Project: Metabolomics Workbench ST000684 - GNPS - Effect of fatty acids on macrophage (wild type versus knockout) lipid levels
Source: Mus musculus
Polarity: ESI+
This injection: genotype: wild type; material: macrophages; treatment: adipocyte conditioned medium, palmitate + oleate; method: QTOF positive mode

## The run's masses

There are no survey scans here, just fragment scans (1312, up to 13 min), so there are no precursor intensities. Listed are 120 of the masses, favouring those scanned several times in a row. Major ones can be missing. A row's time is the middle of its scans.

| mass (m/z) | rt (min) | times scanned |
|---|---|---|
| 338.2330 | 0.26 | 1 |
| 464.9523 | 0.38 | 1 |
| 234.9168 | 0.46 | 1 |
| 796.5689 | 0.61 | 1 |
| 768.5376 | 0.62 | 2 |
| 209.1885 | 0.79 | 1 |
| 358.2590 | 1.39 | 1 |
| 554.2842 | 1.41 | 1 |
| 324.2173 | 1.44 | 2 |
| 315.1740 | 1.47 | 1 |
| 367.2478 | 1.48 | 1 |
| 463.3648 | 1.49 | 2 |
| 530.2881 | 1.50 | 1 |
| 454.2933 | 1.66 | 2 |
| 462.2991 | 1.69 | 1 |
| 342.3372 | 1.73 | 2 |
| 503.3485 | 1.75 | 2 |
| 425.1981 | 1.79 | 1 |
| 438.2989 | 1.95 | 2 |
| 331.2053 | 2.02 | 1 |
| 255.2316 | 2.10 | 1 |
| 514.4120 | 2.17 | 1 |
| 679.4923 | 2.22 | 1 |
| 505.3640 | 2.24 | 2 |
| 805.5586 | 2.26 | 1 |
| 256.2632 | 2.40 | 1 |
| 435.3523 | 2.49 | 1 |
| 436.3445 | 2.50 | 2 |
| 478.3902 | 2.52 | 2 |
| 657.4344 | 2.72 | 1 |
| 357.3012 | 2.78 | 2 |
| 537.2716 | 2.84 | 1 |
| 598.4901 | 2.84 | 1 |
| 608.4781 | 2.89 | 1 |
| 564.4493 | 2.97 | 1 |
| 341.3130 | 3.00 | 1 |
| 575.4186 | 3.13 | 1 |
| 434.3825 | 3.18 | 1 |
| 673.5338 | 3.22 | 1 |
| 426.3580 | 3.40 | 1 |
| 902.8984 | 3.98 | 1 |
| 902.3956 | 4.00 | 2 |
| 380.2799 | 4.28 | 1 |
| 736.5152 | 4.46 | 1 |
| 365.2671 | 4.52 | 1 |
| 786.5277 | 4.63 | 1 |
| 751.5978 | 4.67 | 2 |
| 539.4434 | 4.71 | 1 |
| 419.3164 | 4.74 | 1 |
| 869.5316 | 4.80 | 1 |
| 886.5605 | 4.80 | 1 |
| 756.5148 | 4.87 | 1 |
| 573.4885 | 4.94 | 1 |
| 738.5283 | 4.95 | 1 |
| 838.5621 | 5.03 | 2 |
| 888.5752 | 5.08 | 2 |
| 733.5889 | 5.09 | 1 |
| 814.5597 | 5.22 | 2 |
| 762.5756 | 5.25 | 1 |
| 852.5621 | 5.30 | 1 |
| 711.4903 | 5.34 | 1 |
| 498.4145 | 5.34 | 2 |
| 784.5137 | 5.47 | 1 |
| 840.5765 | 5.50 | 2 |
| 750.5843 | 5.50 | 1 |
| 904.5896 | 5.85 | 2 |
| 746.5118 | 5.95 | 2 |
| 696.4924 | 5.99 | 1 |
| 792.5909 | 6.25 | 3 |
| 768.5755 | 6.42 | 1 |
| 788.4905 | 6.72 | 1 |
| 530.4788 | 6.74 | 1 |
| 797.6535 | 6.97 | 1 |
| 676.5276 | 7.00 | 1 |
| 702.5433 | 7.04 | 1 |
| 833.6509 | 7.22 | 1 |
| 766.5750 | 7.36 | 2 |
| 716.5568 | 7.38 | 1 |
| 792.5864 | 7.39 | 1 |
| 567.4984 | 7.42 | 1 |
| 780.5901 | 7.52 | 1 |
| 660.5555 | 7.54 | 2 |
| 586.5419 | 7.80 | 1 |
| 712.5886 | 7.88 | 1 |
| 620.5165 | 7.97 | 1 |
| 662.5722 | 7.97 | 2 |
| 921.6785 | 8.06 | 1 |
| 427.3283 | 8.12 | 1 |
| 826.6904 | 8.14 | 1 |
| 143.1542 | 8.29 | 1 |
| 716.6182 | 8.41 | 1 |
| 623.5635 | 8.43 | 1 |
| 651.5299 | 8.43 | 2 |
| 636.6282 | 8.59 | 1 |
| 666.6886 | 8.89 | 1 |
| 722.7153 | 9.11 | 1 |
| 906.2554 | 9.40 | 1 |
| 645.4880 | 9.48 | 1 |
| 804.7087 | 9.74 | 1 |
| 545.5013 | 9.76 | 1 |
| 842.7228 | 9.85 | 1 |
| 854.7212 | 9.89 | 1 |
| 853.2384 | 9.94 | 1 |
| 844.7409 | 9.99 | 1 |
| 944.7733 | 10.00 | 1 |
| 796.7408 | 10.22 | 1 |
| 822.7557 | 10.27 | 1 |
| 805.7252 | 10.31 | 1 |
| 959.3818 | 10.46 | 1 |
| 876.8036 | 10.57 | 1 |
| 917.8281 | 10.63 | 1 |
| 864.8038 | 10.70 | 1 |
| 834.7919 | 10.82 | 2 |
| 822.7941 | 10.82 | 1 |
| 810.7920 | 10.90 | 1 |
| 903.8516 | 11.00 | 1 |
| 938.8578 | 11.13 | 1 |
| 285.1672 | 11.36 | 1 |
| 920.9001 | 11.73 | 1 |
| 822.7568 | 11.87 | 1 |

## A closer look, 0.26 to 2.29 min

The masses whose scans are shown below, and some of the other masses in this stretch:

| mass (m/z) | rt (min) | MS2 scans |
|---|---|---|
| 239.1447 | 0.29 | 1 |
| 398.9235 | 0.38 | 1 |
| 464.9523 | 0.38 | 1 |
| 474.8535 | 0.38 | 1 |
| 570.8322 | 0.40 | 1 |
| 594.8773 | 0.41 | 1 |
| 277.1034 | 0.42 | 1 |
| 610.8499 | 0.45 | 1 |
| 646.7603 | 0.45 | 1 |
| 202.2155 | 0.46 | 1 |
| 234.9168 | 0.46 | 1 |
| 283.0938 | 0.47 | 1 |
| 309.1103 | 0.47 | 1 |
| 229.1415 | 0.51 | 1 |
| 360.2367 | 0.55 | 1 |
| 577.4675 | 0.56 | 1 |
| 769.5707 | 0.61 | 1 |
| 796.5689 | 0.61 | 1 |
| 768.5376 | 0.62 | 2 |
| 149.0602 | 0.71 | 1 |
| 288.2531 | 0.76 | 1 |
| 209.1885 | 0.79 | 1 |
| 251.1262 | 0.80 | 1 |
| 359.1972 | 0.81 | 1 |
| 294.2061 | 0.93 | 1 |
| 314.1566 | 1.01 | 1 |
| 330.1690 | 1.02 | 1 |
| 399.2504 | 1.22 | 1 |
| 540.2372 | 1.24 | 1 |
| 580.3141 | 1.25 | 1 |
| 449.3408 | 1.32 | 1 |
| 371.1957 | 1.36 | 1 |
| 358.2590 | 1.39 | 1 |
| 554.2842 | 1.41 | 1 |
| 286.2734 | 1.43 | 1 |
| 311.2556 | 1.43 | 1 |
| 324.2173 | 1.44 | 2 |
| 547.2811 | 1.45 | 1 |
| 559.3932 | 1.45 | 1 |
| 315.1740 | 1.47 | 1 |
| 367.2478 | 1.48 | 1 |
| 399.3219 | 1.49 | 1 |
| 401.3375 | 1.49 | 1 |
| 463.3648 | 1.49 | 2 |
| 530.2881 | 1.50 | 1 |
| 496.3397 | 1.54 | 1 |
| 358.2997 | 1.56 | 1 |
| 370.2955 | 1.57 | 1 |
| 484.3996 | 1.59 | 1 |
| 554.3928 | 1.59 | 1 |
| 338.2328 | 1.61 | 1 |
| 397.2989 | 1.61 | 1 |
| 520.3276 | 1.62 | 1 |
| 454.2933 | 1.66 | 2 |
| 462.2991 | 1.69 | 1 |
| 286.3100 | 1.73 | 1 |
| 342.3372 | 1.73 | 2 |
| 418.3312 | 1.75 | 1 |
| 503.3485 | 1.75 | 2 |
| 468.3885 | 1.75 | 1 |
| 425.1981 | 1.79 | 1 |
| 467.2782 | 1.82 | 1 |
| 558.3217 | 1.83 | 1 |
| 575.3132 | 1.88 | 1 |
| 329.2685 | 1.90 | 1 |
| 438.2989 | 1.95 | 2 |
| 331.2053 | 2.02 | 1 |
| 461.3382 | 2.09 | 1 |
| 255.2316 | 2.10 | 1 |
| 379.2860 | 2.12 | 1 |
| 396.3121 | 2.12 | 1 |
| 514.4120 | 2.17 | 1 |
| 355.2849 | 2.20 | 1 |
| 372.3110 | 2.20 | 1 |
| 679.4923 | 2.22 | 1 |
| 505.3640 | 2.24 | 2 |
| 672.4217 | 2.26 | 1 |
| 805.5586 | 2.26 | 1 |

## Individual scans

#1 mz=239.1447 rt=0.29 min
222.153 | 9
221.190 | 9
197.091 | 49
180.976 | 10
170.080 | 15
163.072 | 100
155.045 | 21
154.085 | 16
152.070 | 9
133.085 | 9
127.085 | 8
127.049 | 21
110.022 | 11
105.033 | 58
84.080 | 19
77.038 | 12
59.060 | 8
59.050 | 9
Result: Low-mass fragments fit 59.050 C3H7O+.

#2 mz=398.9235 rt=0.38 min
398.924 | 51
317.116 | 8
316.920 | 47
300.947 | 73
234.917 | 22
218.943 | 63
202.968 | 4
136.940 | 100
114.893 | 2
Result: Likely inorganic or metal-containing ion.

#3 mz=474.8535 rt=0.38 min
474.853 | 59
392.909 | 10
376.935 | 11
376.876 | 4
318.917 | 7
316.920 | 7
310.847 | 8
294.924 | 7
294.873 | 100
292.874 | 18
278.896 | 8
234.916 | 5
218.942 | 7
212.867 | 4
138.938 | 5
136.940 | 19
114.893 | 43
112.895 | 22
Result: Likely inorganic or metal-containing ion.

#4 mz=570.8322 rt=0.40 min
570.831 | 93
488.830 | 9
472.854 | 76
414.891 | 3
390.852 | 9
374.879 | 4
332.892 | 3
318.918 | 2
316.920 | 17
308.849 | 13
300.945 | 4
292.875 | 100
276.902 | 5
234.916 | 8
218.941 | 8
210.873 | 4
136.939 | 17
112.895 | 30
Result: Likely inorganic or metal-containing ion.

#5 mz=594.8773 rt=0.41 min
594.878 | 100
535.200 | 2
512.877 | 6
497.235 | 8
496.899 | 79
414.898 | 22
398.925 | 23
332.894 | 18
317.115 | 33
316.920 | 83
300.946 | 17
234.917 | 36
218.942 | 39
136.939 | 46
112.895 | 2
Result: Likely inorganic or metal-containing ion.

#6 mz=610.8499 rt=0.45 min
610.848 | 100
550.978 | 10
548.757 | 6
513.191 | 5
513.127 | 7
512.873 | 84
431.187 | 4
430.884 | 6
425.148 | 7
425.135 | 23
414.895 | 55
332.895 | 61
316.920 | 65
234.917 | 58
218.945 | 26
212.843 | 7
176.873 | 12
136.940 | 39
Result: Likely inorganic or metal-containing ion.

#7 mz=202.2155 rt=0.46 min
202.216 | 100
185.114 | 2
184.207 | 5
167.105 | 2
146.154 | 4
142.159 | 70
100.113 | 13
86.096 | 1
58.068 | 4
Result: Ion C12H28NO+, likely [M+H]+ of C12H27NO; structure open.
Structure candidates for C12H27NO [M+H]+, most likely first: 16% 4-(dibutylamino)butan-2-ol, CCCCN(CCCC)CCC(C)O (in silico); 84% other

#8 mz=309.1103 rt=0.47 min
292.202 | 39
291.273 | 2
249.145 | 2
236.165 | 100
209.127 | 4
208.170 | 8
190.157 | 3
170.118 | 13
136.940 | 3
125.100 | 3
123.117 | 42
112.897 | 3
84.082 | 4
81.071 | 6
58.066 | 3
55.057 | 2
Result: Low-mass fragments fit 170.118 C9H16NO2+, 123.117 C9H15+, 81.071 C6H9+.

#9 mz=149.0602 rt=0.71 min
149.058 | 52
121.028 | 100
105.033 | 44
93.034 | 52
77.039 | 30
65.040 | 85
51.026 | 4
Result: The ion is C9H9O2+.
Structure candidates for C9H10O3 [M+H-H2O]+, most likely first: 36% Ethyl salicylate, CCOC(=O)c1ccccc1O; 3% 2-Ethoxybenzoic acid, CCOc1ccccc1C(=O)O; 61% other

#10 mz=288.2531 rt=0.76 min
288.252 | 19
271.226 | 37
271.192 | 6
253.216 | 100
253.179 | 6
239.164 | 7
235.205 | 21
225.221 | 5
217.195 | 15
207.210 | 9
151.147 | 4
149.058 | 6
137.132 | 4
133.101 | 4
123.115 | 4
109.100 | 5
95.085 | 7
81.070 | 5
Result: The ion is C16H34NO3+.

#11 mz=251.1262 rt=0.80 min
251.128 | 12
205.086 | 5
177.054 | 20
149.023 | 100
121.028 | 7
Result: Ion C14H19O4+, likely [M+H]+ of C14H18O4; structure open.
Structure candidates for C14H18O4 [M+H]+, most likely first: 29% 2-O-butyl 1-O-ethyl benzene-1,2-dicarboxylate, CCCCOC(=O)c1ccccc1C(=O)OCC; 71% other

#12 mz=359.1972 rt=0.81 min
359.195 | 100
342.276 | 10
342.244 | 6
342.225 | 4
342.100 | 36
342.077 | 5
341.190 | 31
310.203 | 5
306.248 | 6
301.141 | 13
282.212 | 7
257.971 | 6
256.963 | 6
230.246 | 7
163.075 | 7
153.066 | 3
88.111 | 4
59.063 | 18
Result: Best ion formula, uncertain: C20H27N2O4+.

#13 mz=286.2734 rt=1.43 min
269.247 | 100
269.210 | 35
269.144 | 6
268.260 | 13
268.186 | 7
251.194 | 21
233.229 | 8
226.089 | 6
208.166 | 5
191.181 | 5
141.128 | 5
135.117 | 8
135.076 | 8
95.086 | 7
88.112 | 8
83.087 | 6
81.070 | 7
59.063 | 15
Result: The ion is C17H36NO2+.

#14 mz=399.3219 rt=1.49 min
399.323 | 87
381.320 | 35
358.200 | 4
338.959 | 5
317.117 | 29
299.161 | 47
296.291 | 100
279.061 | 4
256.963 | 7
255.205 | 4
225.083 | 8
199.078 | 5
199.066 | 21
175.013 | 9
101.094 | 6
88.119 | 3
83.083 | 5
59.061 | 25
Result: Best ion formula, uncertain: C22H43N2O4+. This spectrum alone may not be enough to confirm it.

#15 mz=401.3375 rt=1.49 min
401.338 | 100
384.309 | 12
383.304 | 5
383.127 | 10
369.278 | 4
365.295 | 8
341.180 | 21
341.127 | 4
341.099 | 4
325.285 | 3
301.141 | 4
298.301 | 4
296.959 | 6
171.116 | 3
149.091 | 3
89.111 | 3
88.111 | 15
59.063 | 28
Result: Neutral losses: NH3 to 384.309. Low-mass fragments fit 88.111 C5H14N+.

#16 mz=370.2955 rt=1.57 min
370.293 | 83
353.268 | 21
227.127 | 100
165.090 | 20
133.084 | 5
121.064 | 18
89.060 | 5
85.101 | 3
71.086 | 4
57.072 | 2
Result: Ion C21H40NO4+, likely [M+NH4]+ of C21H36O4; structure open.
Structure candidates for C21H36O4 [M+NH4]+, most likely first: 43% CCCCCCC(C)(C)c1ccc(OCCOCCOCCO)cc1; 3% 2-[2-[2-(4-nonylphenoxy)ethoxy]ethoxy]ethanol, CCCCCCCCCc1ccc(OCCOCCOCCO)cc1; 54% other

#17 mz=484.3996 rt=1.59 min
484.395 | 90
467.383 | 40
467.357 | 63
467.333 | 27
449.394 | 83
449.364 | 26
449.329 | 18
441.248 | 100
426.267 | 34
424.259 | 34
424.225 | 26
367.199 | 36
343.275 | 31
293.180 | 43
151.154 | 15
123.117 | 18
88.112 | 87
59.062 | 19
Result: Neutral losses: H2O + NH3 to 449.364. Low-mass fragments fit 123.117 C9H15+, 88.112 C5H14N+.

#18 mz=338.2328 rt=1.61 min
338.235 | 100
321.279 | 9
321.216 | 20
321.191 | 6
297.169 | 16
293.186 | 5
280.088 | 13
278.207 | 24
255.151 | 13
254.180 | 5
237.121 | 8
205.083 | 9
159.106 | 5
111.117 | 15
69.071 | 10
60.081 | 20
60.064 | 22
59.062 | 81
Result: Low-mass fragments fit 111.117 C8H15+, 60.081 C3H10N+.

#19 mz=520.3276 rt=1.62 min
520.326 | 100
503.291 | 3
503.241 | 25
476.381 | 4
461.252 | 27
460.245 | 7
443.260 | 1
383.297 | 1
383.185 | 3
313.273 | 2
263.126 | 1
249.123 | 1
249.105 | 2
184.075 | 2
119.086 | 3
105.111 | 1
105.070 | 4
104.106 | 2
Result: Neutral losses: C3H9N to 461.252. Low-mass fragments fit 119.086 C9H11+, 105.070 C8H9+, 104.106 C5H14NO+.

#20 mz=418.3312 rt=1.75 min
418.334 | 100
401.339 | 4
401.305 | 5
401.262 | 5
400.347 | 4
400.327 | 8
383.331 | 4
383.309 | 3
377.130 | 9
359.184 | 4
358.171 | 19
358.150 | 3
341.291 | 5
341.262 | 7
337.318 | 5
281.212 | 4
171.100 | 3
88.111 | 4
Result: Neutral losses: NH3 to 401.305. Best ion formula, uncertain: C26H44NO3+.

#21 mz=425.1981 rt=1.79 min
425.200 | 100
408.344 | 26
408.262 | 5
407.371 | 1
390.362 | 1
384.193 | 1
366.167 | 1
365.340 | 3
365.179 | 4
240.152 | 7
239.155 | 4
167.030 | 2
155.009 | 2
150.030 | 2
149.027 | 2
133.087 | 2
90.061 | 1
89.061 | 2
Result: Low-mass fragments fit 133.087 C6H13O3+, 89.061 C4H9O2+.

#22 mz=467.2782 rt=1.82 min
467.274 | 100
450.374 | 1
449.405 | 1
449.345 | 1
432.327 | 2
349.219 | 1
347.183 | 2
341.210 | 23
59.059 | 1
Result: The ion is C27H40NaO5+. Another ion of the same compound would help confirm this.

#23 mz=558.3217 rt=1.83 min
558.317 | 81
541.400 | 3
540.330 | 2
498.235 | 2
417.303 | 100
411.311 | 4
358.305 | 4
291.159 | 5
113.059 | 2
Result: The ion is C28H49NO8P+.

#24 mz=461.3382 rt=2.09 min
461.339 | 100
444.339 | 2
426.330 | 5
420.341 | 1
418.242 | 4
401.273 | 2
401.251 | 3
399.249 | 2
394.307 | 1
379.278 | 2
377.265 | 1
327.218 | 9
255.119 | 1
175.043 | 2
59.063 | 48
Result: Best ion formula, uncertain: C27H45N2O4+. Another ion of the same compound would help confirm this.

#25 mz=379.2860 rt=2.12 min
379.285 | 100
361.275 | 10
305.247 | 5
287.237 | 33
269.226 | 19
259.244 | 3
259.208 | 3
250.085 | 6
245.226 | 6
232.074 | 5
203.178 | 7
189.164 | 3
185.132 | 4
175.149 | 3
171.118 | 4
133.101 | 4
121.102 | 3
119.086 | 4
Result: The ion is C23H39O4+.

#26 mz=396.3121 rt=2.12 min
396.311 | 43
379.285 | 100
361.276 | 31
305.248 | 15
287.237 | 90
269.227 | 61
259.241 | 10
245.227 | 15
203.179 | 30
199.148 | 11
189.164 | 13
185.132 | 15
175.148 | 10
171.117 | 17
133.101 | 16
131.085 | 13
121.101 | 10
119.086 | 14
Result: Neutral losses: NH3 to 379.285, C3H9NO2 to 305.248. Tentatively the lipid MG 20:4 (C23H38O4, [M+NH4]+).

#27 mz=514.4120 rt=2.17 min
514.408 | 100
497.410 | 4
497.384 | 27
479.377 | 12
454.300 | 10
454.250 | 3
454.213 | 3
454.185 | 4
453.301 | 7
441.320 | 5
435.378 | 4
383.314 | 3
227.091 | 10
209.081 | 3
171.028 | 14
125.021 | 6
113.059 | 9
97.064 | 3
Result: Neutral losses: NH3 to 497.384. Ion C29H56NO6+, likely [M+NH4]+ of C29H52O6; structure open.

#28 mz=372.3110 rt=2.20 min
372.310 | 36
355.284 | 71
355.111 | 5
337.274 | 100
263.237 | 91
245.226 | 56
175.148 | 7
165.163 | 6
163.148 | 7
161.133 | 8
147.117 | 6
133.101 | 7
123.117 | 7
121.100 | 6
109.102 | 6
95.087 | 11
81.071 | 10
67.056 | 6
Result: The ion is C21H42NO4+. Class: Fatty Acyls.

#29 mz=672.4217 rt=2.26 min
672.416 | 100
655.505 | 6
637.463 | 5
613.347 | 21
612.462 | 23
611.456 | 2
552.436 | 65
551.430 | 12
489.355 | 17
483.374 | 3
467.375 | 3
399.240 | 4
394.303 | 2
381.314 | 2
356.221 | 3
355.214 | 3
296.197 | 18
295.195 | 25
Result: Neutral losses: C3H9N to 613.347. Tentatively the lipid PC 25:1;O (C33H64NO9P, [M+Na]+).

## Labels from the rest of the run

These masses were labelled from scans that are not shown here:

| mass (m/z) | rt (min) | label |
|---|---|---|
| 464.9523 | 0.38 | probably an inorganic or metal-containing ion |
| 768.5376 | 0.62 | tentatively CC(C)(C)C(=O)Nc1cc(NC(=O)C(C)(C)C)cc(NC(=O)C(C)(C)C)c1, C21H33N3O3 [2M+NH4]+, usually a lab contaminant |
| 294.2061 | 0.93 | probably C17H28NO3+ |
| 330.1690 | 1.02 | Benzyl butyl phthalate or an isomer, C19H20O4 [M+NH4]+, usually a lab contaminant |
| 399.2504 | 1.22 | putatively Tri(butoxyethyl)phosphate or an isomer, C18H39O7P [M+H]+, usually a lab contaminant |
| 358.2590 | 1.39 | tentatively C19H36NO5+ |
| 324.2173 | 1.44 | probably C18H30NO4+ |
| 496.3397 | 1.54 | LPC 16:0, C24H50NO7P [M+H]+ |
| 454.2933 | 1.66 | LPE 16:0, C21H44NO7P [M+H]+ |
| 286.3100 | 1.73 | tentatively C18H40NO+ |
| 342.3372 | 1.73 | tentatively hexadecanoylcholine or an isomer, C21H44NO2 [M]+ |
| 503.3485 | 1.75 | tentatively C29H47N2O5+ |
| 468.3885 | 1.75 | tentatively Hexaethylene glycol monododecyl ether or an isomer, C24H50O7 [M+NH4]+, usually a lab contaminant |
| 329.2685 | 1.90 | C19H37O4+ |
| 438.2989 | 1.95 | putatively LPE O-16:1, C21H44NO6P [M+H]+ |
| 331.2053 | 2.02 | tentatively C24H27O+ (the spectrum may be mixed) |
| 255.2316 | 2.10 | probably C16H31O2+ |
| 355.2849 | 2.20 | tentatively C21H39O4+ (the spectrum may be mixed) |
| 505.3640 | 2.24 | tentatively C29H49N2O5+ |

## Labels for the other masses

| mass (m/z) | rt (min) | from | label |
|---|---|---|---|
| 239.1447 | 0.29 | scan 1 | unknown |
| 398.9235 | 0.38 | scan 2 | probably an inorganic or metal-containing ion |
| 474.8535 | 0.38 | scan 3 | probably an inorganic or metal-containing ion |
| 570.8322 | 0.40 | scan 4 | probably an inorganic or metal-containing ion |
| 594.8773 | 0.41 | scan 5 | probably an inorganic or metal-containing ion |
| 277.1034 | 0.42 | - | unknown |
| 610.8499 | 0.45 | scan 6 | probably an inorganic or metal-containing ion |
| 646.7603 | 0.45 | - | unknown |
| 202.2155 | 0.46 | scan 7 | probably C12H27NO [M+H]+ |
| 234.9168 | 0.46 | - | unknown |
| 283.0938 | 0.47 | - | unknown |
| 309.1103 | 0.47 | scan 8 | unknown |
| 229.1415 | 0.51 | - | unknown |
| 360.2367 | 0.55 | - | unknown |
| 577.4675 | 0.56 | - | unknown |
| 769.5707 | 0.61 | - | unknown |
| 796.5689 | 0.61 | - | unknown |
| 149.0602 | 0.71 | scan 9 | C9H9O2+ |
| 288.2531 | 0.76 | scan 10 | C16H34NO3+ |
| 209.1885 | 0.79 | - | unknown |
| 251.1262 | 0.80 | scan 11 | probably C14H18O4 [M+H]+ |
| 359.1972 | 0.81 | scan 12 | tentatively C20H27N2O4+ |
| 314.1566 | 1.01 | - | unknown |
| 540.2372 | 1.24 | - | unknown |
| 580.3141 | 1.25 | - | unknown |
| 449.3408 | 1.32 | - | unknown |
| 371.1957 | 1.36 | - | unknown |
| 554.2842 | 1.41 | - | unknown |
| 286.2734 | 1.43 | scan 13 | C17H36NO2+ |
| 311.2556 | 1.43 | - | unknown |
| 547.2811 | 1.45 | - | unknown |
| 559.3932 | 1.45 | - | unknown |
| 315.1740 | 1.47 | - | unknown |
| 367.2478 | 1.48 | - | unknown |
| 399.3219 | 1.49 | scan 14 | tentatively C22H43N2O4+ |
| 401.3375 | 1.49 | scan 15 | unknown |
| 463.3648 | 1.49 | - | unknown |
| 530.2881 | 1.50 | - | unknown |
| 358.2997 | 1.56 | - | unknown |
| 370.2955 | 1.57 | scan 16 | probably C21H36O4 [M+NH4]+ |
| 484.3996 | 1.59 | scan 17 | unknown |
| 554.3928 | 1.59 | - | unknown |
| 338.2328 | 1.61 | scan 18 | unknown |
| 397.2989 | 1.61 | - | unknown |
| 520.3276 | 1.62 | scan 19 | unknown |
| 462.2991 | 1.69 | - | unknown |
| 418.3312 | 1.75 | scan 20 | tentatively C26H44NO3+ |
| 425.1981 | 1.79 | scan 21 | unknown |
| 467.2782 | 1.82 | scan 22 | probably C27H40NaO5+ |
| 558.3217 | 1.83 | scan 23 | C28H49NO8P+ |
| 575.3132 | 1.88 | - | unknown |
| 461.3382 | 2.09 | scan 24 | tentatively C27H45N2O4+ |
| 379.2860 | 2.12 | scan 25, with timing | probably [M+H]+ of the molecule that gives 396.3121 (tentatively MG 20:4) |
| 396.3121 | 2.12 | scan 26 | tentatively MG 20:4, C23H38O4 [M+NH4]+ |
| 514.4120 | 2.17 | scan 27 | probably C29H52O6 [M+NH4]+ |
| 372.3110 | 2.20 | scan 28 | C21H42NO4+ |
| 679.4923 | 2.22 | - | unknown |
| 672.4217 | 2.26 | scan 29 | tentatively PC 25:1;O, C33H64NO9P [M+Na]+ |
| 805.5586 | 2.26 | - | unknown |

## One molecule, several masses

- At 2.12 min, 2 masses probably come from one molecule, tentatively MG 20:4 (C23H38O4): 396.3121 [M+NH4]+ and 379.2860 [M+H]+.